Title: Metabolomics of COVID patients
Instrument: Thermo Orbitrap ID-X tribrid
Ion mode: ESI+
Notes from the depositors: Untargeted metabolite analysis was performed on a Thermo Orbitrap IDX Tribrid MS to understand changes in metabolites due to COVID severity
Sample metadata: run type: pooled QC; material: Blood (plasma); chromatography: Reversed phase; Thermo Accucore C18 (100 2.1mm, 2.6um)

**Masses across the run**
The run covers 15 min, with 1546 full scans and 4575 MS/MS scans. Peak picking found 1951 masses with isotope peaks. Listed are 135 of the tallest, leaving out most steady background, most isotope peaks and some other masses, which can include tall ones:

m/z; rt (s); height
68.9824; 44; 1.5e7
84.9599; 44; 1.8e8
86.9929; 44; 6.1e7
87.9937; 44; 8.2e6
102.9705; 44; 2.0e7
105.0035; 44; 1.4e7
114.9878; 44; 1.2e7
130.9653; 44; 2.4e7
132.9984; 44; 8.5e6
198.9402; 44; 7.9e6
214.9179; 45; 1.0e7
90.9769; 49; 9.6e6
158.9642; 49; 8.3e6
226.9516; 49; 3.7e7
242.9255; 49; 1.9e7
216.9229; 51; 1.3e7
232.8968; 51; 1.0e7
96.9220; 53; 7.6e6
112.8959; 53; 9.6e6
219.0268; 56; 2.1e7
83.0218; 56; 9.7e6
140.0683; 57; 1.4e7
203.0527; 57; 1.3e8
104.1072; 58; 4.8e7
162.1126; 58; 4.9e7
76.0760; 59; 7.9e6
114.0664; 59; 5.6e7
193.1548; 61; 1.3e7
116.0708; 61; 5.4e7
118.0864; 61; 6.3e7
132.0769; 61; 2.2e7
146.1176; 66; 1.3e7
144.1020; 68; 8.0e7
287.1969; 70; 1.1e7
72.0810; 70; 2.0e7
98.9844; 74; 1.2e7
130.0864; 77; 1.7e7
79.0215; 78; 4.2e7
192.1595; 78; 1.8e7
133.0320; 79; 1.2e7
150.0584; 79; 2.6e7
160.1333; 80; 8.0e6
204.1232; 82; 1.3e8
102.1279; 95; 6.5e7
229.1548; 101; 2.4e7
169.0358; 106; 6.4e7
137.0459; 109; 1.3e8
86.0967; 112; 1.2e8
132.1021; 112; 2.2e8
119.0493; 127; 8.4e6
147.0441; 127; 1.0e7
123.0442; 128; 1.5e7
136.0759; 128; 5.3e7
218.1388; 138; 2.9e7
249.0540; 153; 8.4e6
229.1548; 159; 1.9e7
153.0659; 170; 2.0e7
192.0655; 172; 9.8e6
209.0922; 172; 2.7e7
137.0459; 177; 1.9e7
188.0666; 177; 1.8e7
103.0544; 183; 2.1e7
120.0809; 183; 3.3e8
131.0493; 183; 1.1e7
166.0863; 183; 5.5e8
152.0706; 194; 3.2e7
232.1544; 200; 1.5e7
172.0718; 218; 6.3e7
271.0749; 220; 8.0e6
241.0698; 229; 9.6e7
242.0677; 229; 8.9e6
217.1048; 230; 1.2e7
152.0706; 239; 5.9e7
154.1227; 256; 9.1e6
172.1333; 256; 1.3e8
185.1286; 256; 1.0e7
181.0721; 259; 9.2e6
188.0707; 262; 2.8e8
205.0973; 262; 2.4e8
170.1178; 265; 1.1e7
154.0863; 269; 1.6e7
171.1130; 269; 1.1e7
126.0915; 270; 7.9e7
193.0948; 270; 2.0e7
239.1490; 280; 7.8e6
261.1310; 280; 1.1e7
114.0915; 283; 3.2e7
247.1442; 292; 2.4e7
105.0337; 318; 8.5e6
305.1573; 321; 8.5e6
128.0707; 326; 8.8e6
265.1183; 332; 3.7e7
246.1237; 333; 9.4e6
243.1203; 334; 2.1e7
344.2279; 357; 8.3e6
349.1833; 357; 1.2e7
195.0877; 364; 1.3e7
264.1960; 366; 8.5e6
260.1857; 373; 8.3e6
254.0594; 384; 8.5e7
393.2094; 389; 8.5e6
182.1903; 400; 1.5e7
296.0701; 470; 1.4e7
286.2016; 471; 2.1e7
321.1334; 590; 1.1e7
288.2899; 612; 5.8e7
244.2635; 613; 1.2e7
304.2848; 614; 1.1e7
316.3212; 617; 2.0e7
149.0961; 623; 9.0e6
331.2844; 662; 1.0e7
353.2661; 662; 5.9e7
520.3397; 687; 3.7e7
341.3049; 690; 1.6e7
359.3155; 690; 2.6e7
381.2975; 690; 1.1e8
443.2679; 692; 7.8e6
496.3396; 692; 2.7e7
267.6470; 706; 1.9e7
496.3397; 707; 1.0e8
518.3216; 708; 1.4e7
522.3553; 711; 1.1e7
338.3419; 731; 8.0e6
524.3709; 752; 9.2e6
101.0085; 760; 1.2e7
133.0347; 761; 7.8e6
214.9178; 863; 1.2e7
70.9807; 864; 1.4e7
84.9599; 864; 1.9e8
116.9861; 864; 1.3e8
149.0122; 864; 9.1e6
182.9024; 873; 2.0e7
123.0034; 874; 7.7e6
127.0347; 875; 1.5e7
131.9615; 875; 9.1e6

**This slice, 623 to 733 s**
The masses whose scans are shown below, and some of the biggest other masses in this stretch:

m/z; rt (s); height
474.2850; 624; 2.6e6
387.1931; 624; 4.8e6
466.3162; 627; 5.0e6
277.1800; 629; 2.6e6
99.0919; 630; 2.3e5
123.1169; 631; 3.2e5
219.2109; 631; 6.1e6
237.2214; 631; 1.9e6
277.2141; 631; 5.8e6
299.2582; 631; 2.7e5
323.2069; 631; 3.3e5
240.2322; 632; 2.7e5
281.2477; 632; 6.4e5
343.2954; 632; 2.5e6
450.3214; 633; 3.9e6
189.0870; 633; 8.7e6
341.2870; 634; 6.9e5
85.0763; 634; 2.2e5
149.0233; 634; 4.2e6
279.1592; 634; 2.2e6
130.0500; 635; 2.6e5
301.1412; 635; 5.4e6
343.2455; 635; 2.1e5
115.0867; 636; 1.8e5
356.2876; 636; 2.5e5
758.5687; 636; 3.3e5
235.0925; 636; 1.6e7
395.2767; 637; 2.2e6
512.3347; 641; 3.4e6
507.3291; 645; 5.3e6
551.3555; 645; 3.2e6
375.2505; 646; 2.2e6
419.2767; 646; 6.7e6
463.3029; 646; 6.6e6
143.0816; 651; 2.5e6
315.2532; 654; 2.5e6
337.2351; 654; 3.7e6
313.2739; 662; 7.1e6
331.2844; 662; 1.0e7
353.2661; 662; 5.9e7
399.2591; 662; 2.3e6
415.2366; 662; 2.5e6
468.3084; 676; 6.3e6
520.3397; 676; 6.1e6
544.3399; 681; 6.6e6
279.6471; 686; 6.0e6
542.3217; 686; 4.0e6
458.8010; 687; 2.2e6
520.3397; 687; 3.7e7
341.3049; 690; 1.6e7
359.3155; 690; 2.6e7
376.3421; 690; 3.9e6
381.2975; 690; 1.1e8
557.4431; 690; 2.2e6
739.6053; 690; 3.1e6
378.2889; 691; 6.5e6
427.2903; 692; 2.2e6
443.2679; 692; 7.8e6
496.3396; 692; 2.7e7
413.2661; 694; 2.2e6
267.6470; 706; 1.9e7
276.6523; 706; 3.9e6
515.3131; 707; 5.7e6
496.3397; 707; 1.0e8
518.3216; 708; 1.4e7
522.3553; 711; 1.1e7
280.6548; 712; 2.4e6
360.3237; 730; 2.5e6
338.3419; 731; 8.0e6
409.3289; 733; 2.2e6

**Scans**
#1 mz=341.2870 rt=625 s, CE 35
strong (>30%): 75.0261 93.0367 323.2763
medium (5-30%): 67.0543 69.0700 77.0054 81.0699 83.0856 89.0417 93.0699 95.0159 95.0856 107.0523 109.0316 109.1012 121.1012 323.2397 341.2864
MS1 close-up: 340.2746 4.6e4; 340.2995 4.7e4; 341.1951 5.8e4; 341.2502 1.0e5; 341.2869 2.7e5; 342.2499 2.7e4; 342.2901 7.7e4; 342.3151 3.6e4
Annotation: Losses from the precursor: H2O to 323.2763. Ranked ion formulas (unconfirmed): C21H41OS+ 0.52. Assuming C21H41OS+: fragment formulas: 323.2763 C21H39S+, 121.1012 C9H13+, 109.1012 C8H13+, 107.0523 C4H11OS+, 95.0856 C7H11+, 93.0699 C7H9+, 93.0367 C3H9OS+, 89.0417 C4H9S+, 83.0856 C6H11+, 81.0699 C6H9+, 77.0054 C2H5OS+, 75.0261 C3H7S+, 69.0700 C5H9+, 67.0543 C5H7+.

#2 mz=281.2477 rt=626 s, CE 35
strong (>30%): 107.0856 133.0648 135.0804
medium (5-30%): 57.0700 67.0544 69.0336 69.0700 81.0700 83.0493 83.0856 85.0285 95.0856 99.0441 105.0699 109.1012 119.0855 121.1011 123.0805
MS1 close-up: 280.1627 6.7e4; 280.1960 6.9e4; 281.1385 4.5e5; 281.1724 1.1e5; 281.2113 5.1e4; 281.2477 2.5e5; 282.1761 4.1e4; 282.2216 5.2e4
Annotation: Likely formula C18H32O2 ([M+H]+, ion C18H33O2+). The spectrum may be mixed.
Peak assignments: 57.0700 C4H9+; 67.0544 C5H7+; 69.0336 C4H5O+; 69.0700 C5H9+; 81.0700 C6H9+; 83.0493 C5H7O+; 83.0856 C6H11+; 85.0285 C4H5O2+; 95.0856 C7H11+; 99.0441 C5H7O2+; 105.0699 C8H9+; 107.0856 C8H11+; 109.1012 C8H13+; 119.0855 C9H11+; 121.1011 C9H13+; 123.0805 C8H11O+; 135.0804 C9H11O+

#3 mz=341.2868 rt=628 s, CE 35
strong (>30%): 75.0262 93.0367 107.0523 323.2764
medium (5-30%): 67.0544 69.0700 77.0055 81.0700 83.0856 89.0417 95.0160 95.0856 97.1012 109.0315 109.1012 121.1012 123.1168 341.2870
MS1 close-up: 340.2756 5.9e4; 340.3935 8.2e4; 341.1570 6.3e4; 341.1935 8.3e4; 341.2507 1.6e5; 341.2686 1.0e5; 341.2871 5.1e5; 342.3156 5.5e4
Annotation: Losses from the precursor: H2O to 323.2764. Ranked ion formulas (unconfirmed): C21H41OS+ 0.89. Assuming C21H41OS+: peaks explained: 323.2764 C21H39S+, 123.1168 C9H15+, 121.1012 C9H13+, 109.1012 C8H13+, 107.0523 C4H11OS+, 97.1012 C7H13+, 95.0856 C7H11+, 93.0367 C3H9OS+, 89.0417 C4H9S+, 83.0856 C6H11+, 81.0700 C6H9+, 77.0055 C2H5OS+, 75.0262 C3H7S+, 69.0700 C5H9+, 67.0544 C5H7+.

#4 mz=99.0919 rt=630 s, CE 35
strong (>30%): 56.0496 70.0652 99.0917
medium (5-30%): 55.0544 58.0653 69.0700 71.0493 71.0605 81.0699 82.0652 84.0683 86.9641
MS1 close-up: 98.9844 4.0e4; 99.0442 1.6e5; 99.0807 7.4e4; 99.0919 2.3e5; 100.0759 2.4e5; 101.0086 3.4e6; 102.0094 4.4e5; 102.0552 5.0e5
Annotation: Likely formula C5H10N2 ([M+H]+, ion C5H11N2+). The spectrum may be mixed.
Peak assignments: 55.0544 C4H7+ (loss of CH4N2); 56.0496 C3H6N+ (loss of C2H5N); 58.0653 C3H8N+ (loss of C2H3N); 70.0652 C4H8N+ (loss of CH3N); 71.0605 C3H7N2+ (loss of C2H4); 82.0652 C5H8N+ (loss of NH3); 99.0917 C5H11N2+ (precursor)

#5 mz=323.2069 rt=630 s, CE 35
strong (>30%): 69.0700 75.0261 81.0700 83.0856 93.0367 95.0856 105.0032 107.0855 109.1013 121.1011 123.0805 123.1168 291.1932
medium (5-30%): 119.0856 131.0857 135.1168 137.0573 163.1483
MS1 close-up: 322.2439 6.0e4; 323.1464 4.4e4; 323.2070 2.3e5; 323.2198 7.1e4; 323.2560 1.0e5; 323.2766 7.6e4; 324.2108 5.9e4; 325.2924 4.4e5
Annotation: Tentative composition C15H31O7+. The call may need more than this one scan. The spectrum may be mixed.
Structure candidates for C15H30O7 [M+H]+, most likely first: 0.12 CC(O)COC(C)COC(C)COC(C)COC(C)C(=O)O (in silico); 0.88 other
Peak assignments: 69.0700 C5H9+; 81.0700 C6H9+; 83.0856 C6H11+; 95.0856 C7H11+; 107.0855 C8H11+; 109.1013 C8H13+; 119.0856 C9H11+; 121.1011 C9H13+; 123.0805 C8H11O+; 123.1168 C9H15+; 131.0857 C10H11+; 135.1168 C10H15+; 163.1483 C12H19+

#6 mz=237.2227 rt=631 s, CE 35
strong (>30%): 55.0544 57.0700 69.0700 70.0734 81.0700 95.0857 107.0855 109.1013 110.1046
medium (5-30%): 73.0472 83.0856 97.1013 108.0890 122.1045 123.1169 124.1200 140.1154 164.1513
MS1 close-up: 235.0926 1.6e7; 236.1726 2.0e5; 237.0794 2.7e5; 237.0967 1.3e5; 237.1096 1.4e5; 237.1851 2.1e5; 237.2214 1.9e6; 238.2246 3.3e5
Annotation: Fragments with one fitting formula: 123.1169 C9H15+, 109.1013 C8H13+, 107.0855 C8H11+, 97.1013 C7H13+, 95.0857 C7H11+, 83.0856 C6H11+, 81.0700 C6H9+, 69.0700 C5H9+, 57.0700 C4H9+, 55.0544 C4H7+.

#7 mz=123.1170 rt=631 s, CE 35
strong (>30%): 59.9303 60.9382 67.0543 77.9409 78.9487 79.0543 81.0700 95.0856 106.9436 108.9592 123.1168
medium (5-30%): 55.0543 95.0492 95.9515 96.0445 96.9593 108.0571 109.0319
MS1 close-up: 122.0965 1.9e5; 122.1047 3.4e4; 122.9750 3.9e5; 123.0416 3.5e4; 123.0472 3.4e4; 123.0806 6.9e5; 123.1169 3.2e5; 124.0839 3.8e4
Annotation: Composition C9H15+; not identified further. The spectrum may be mixed.

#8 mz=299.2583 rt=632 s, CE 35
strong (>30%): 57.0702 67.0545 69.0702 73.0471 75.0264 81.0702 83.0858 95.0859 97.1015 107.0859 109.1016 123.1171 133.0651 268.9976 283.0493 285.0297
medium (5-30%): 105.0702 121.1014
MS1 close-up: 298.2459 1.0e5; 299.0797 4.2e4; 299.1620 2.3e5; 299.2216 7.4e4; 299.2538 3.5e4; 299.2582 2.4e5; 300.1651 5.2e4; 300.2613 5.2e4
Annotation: Composition C18H35O3+; not identified further.
Peak assignments: 57.0702 C4H9+; 67.0545 C5H7+; 69.0702 C5H9+; 81.0702 C6H9+; 83.0858 C6H11+; 95.0859 C7H11+; 97.1015 C7H13+; 105.0702 C8H9+; 107.0859 C8H11+; 109.1016 C8H13+; 121.1014 C9H13+; 123.1171 C9H15+

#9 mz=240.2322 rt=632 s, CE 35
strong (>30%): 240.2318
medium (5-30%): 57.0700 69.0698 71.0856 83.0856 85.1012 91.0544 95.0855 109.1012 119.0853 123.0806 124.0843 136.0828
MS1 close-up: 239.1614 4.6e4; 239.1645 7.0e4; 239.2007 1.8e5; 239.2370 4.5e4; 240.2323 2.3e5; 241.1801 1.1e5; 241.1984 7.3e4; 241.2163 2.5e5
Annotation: Composition C15H30NO+; not identified further.
Peak assignments: 57.0700 C4H9+; 69.0698 C5H9+; 71.0856 C5H11+; 83.0856 C6H11+; 85.1012 C6H13+; 91.0544 C7H7+; 95.0855 C7H11+; 109.1012 C8H13+; 119.0853 C9H11+; 123.0806 C8H11O+; 240.2318 C15H30NO+ (precursor)

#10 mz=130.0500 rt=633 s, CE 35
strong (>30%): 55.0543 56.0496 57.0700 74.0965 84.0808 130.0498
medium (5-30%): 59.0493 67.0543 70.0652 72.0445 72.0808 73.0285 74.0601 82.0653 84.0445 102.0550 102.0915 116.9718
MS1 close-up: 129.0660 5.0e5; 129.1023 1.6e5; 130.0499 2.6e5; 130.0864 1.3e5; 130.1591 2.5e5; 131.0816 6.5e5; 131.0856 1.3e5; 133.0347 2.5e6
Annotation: Composition C5H8NO3+; not identified further. The spectrum may be mixed.

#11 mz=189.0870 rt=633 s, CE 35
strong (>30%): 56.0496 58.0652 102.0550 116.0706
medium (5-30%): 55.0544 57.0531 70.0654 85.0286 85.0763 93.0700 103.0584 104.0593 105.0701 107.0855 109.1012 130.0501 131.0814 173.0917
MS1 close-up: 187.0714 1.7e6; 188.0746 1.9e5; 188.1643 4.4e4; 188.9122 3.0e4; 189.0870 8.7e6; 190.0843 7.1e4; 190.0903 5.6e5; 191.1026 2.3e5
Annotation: Composition C7H13N2O4+; not identified further.
Peak assignments: 55.0544 C4H7+; 56.0496 C3H6N+; 58.0652 C3H8N+; 70.0654 C4H8N+; 85.0286 C4H5O2+; 85.0763 C4H9N2+; 102.0550 C4H8NO2+ (loss of C3H5NO2); 116.0706 C5H10NO2+ (loss of C2H3NO2); 130.0501 C5H8NO3+ (loss of C2H5NO); 131.0814 C5H11N2O2+ (loss of C2H2O2)

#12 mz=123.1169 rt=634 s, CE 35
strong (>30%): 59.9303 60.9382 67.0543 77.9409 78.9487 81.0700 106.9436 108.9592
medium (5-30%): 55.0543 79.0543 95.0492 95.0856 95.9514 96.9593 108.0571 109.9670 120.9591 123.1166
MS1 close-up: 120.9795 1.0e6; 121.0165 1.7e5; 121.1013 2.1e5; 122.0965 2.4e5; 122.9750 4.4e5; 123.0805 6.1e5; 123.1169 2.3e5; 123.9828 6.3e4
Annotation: Composition C9H15+; not identified further. The spectrum may be mixed.

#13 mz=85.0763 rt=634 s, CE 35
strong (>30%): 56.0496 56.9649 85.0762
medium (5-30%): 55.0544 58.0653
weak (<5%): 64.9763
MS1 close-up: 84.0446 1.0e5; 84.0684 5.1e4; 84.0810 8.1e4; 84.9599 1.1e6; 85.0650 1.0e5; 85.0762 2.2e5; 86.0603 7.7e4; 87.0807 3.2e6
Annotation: Composition C4H9N2+; not identified further. May be an in-source fragment.
Peak assignments: 56.0496 C3H6N+ (loss of CH3N); 58.0653 C3H8N+ (loss of HCN); 85.0762 C4H9N2+ (precursor)

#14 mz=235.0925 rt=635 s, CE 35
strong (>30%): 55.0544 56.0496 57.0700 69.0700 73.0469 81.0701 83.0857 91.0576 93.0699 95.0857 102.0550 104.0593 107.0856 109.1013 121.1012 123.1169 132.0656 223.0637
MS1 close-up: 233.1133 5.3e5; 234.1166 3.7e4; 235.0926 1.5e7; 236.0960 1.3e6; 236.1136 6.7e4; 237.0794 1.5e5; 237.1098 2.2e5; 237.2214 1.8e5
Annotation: Tentative composition C8H15N2O6+. This scan alone may not settle the call.

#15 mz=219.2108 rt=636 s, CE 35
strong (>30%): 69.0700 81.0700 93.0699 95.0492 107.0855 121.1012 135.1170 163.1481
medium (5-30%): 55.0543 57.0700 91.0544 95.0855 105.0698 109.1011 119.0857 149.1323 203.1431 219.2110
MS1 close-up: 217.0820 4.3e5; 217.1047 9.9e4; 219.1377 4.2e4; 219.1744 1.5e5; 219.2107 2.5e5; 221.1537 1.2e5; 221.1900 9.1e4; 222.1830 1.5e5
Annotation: Composition C16H27+; not identified further.
Peak assignments: 55.0543 C4H7+; 57.0700 C4H9+; 69.0700 C5H9+; 81.0700 C6H9+; 91.0544 C7H7+; 93.0699 C7H9+; 95.0855 C7H11+; 105.0698 C8H9+; 107.0855 C8H11+; 109.1011 C8H13+; 119.0857 C9H11+; 121.1012 C9H13+ (loss of C7H14); 135.1170 C10H15+ (loss of C6H12); 149.1323 C11H17+ (loss of C5H10); 163.1481 C12H19+ (loss of C4H8); 219.2110 C16H27+ (precursor)

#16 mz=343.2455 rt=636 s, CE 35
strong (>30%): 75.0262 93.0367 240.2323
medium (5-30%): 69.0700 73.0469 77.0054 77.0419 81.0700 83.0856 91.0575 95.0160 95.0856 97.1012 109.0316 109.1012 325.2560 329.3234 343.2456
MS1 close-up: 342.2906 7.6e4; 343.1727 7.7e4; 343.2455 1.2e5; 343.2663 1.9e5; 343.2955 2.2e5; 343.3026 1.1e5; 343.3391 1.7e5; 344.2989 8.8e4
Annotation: Fragments with one fitting formula: 109.1012 C8H13+, 97.1012 C7H13+, 95.0856 C7H11+, 83.0856 C6H11+, 81.0700 C6H9+, 69.0700 C5H9+. The spectrum may be mixed.

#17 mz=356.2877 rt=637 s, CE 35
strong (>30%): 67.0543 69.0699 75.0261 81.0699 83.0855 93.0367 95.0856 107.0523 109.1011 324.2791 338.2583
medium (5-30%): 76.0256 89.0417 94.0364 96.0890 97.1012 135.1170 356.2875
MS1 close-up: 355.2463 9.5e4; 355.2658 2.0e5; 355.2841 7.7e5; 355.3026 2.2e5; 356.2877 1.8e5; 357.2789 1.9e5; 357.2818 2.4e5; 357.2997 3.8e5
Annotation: Tentative composition C21H39O4+. What was isolated is the M+1 isotope of that ion.

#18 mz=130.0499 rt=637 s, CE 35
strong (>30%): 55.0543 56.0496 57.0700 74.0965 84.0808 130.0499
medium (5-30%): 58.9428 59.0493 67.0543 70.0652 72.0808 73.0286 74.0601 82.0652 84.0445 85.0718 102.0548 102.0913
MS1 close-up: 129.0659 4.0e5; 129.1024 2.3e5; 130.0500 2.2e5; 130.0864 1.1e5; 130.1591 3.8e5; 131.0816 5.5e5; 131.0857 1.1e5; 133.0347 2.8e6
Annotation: Composition C5H8NO3+; not identified further. The spectrum may be mixed.

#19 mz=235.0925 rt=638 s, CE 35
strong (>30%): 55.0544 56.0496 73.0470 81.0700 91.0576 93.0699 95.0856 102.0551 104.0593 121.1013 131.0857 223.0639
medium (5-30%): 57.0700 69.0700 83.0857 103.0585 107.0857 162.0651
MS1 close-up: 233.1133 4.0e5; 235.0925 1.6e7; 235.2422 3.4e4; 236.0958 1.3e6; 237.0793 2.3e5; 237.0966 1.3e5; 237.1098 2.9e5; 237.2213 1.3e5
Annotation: [M+H]+ of C8H14N2O6; a weak lead is Ethylenediaminetriacetic acid, O=C(O)CNCCN(CC(=O)O)CC(=O)O or something close to it.

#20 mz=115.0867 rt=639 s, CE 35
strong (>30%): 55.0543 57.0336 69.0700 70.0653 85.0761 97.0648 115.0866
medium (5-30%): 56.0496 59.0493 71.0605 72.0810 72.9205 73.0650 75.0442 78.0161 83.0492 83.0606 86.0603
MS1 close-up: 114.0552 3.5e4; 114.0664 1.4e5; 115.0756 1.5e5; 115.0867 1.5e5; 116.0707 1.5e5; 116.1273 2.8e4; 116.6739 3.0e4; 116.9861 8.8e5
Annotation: Composition C5H11N2O+; not identified further.
Peak assignments: 55.0543 C4H7+ (loss of CH4N2O); 56.0496 C3H6N+ (loss of C2H5NO); 57.0336 C3H5O+ (loss of C2H6N2); 59.0493 C3H7O+ (loss of C2H4N2); 70.0653 C4H8N+ (loss of CH3NO); 71.0605 C3H7N2+ (loss of C2H4O); 72.0810 C4H10N+ (loss of HNCO); 73.0650 C4H9O+ (loss of CH2N2); 83.0606 C4H7N2+ (loss of CH4O); 85.0761 C4H9N2+ (loss of CH2O); 86.0603 C4H8NO+ (loss of CH3N); 115.0866 C5H11N2O+ (precursor)

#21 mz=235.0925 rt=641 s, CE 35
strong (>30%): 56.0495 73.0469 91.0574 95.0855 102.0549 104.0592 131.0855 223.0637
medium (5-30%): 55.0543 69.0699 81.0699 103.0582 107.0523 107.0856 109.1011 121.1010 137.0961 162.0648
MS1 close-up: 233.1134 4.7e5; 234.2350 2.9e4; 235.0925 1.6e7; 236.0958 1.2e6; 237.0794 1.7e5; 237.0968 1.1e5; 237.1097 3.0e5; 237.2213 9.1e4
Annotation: [M+H]+ of C8H14N2O6; a weak lead is Ethylenediaminetriacetic acid, O=C(O)CNCCN(CC(=O)O)CC(=O)O or something close to it.

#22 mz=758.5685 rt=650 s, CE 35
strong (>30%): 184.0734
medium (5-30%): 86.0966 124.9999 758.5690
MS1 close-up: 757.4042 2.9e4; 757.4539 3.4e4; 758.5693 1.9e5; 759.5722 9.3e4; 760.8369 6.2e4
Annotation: Lipid PC 34:2 (C42H80NO8P, [M+H]+); chains and positions are not fixed.
Peak assignments: 86.0966 C5H12N+; 124.9999 C2H6O4P+; 184.0734 C5H15NO4P+; 758.5690 C42H81NO8P+ (precursor)

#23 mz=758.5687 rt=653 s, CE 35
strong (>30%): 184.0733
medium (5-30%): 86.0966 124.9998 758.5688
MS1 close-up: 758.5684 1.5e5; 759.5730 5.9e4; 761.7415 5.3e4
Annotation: Level 3: PC 34:2 | C42H80NO8P | [M+H]+.
Peak assignments: 86.0966 C5H12N+; 124.9998 C2H6O4P+; 184.0733 C5H15NO4P+; 758.5688 C42H81NO8P+ (precursor)

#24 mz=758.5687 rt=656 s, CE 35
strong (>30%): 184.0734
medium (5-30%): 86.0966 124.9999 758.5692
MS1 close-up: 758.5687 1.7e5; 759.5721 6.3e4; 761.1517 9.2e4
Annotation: [M+H]+ of PC 34:2, C42H80NO8P (rule-based lipid annotation).
Peak assignments: 86.0966 C5H12N+; 124.9999 C2H6O4P+; 184.0734 C5H15NO4P+; 758.5692 C42H81NO8P+ (precursor)

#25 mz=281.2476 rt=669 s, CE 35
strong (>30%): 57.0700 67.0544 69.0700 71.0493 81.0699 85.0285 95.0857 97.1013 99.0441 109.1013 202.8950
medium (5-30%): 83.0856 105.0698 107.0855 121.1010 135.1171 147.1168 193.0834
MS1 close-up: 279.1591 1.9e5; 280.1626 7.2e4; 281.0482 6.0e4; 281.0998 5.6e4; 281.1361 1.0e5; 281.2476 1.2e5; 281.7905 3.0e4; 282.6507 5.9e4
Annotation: Composition C18H33O2+; not identified further.
Structure candidates for C18H32O2 [M+H]+, most likely first: 0.13 CCCCCCCCCCCCC1CC(=O)C=C(C)O1 (in silico); 0.07 5,5-dihexylcyclohexane-1,3-dione, CCCCCCC1(CCCCCC)CC(=O)CC(=O)C1; 0.80 other
Peak assignments: 57.0700 C4H9+; 67.0544 C5H7+; 69.0700 C5H9+; 71.0493 C4H7O+; 81.0699 C6H9+; 83.0856 C6H11+; 85.0285 C4H5O2+; 95.0857 C7H11+; 97.1013 C7H13+; 99.0441 C5H7O2+; 105.0698 C8H9+; 107.0855 C8H11+; 109.1013 C8H13+; 121.1010 C9H13+; 135.1171 C10H15+; 147.1168 C11H15+

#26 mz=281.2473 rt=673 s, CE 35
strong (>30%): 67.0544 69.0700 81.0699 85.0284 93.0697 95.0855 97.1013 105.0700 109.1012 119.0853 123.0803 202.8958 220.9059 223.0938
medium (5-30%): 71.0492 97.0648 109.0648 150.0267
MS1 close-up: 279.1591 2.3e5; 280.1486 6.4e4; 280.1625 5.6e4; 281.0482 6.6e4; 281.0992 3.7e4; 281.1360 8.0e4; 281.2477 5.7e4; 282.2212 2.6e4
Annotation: Composition C18H33O2+; not identified further.
Peak assignments: 67.0544 C5H7+; 69.0700 C5H9+; 71.0492 C4H7O+; 81.0699 C6H9+; 85.0284 C4H5O2+; 93.0697 C7H9+; 95.0855 C7H11+; 97.0648 C6H9O+; 97.1013 C7H13+; 105.0700 C8H9+; 109.0648 C7H9O+; 109.1012 C8H13+; 119.0853 C9H11+; 123.0803 C8H11O+

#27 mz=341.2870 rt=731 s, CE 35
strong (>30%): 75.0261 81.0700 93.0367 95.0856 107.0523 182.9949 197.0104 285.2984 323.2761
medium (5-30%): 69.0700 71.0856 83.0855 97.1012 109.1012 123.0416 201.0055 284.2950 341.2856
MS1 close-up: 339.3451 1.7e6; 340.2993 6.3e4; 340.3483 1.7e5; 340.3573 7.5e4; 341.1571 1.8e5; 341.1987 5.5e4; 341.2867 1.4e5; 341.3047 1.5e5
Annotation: Losses from the precursor: H2O to 323.2761. Fragments with one fitting formula: 109.1012 C8H13+, 97.1012 C7H13+, 95.0856 C7H11+, 83.0855 C6H11+, 81.0700 C6H9+, 71.0856 C5H11+, 69.0700 C5H9+. The spectrum may be mixed.

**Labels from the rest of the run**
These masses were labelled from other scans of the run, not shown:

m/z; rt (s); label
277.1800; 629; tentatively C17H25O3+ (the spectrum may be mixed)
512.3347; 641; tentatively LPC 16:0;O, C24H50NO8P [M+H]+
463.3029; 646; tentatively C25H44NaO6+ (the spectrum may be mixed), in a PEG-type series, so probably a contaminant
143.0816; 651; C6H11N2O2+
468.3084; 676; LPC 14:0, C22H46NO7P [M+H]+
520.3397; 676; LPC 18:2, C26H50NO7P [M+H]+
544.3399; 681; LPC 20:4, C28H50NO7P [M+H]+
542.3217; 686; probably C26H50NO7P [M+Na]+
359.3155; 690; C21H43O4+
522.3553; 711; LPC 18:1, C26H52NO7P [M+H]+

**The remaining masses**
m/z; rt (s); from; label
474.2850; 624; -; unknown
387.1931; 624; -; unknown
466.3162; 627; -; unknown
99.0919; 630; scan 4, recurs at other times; probably C5H10N2 [M+H]+ (the spectrum may be mixed) (perhaps background, or a peak's tail)
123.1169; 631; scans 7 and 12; probably C9H15+ (the spectrum may be mixed)
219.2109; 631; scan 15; C16H27+
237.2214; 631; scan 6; unknown
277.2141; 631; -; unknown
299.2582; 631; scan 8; C18H35O3+
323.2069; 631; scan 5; tentatively C15H31O7+ (the spectrum may be mixed)
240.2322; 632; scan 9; C15H30NO+
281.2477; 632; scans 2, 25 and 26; probably C18H32O2 [M+H]+ (the spectrum may be mixed)
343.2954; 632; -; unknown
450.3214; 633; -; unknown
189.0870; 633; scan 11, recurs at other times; C7H13N2O4+ (perhaps background, or a peak's tail)
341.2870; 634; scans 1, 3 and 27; unknown
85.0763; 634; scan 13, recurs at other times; probably C4H9N2+ (perhaps background, or a peak's tail)
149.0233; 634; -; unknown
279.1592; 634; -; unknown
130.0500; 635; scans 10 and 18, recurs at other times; probably C5H8NO3+ (the spectrum may be mixed) (perhaps background, or a peak's tail)
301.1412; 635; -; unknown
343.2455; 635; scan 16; unknown
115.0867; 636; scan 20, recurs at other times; C5H11N2O+ (perhaps background, or a peak's tail)
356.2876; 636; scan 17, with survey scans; probably an isotope peak of 355.2842
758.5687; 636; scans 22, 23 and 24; PC 34:2, C42H80NO8P [M+H]+
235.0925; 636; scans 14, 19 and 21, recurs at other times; tentatively Ethylenediaminetriacetic acid or an isomer, C8H14N2O6 [M+H]+ (perhaps background, or a peak's tail)
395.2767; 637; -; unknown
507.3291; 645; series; probably an ethoxylated polymer, in a series with steps of C2H4O
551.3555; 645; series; probably an ethoxylated polymer, in a series with steps of C2H4O
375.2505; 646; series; probably an ethoxylated polymer, in a series with steps of C2H4O
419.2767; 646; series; probably an ethoxylated polymer, in a series with steps of C2H4O
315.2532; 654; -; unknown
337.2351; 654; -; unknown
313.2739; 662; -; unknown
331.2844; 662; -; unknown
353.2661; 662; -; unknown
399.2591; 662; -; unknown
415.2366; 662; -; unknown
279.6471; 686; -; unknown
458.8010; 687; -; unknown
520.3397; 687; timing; probably [M+H]+ of the molecule that gives 542.3217 (C26H50NO7P)
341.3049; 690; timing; probably [M+H-H2O]+ of the molecule that gives 359.3155 (C21H42O4)
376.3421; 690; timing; probably [M+NH4]+ of the molecule that gives 359.3155 (C21H42O4)
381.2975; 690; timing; probably [M+Na]+ of the molecule that gives 359.3155 (C21H42O4)
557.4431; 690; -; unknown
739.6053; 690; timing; probably [2M+Na]+ of the molecule that gives 359.3155 (C21H42O4)
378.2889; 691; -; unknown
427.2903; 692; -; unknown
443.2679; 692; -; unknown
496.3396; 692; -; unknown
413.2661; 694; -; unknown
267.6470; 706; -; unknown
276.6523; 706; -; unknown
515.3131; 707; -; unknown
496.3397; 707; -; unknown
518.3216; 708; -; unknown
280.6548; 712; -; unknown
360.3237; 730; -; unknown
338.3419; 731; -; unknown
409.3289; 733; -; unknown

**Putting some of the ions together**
- At 686 s, 2 masses probably come from one molecule, C26H50NO7P: 542.3217 [M+Na]+ and 520.3397 [M+H]+.
- At 690 s, 5 masses probably come from one molecule, C21H42O4: 359.3155 [M+H]+, 381.2975 [M+Na]+, 376.3421 [M+NH4]+, 341.3049 [M+H-H2O]+ and 739.6053 [2M+Na]+.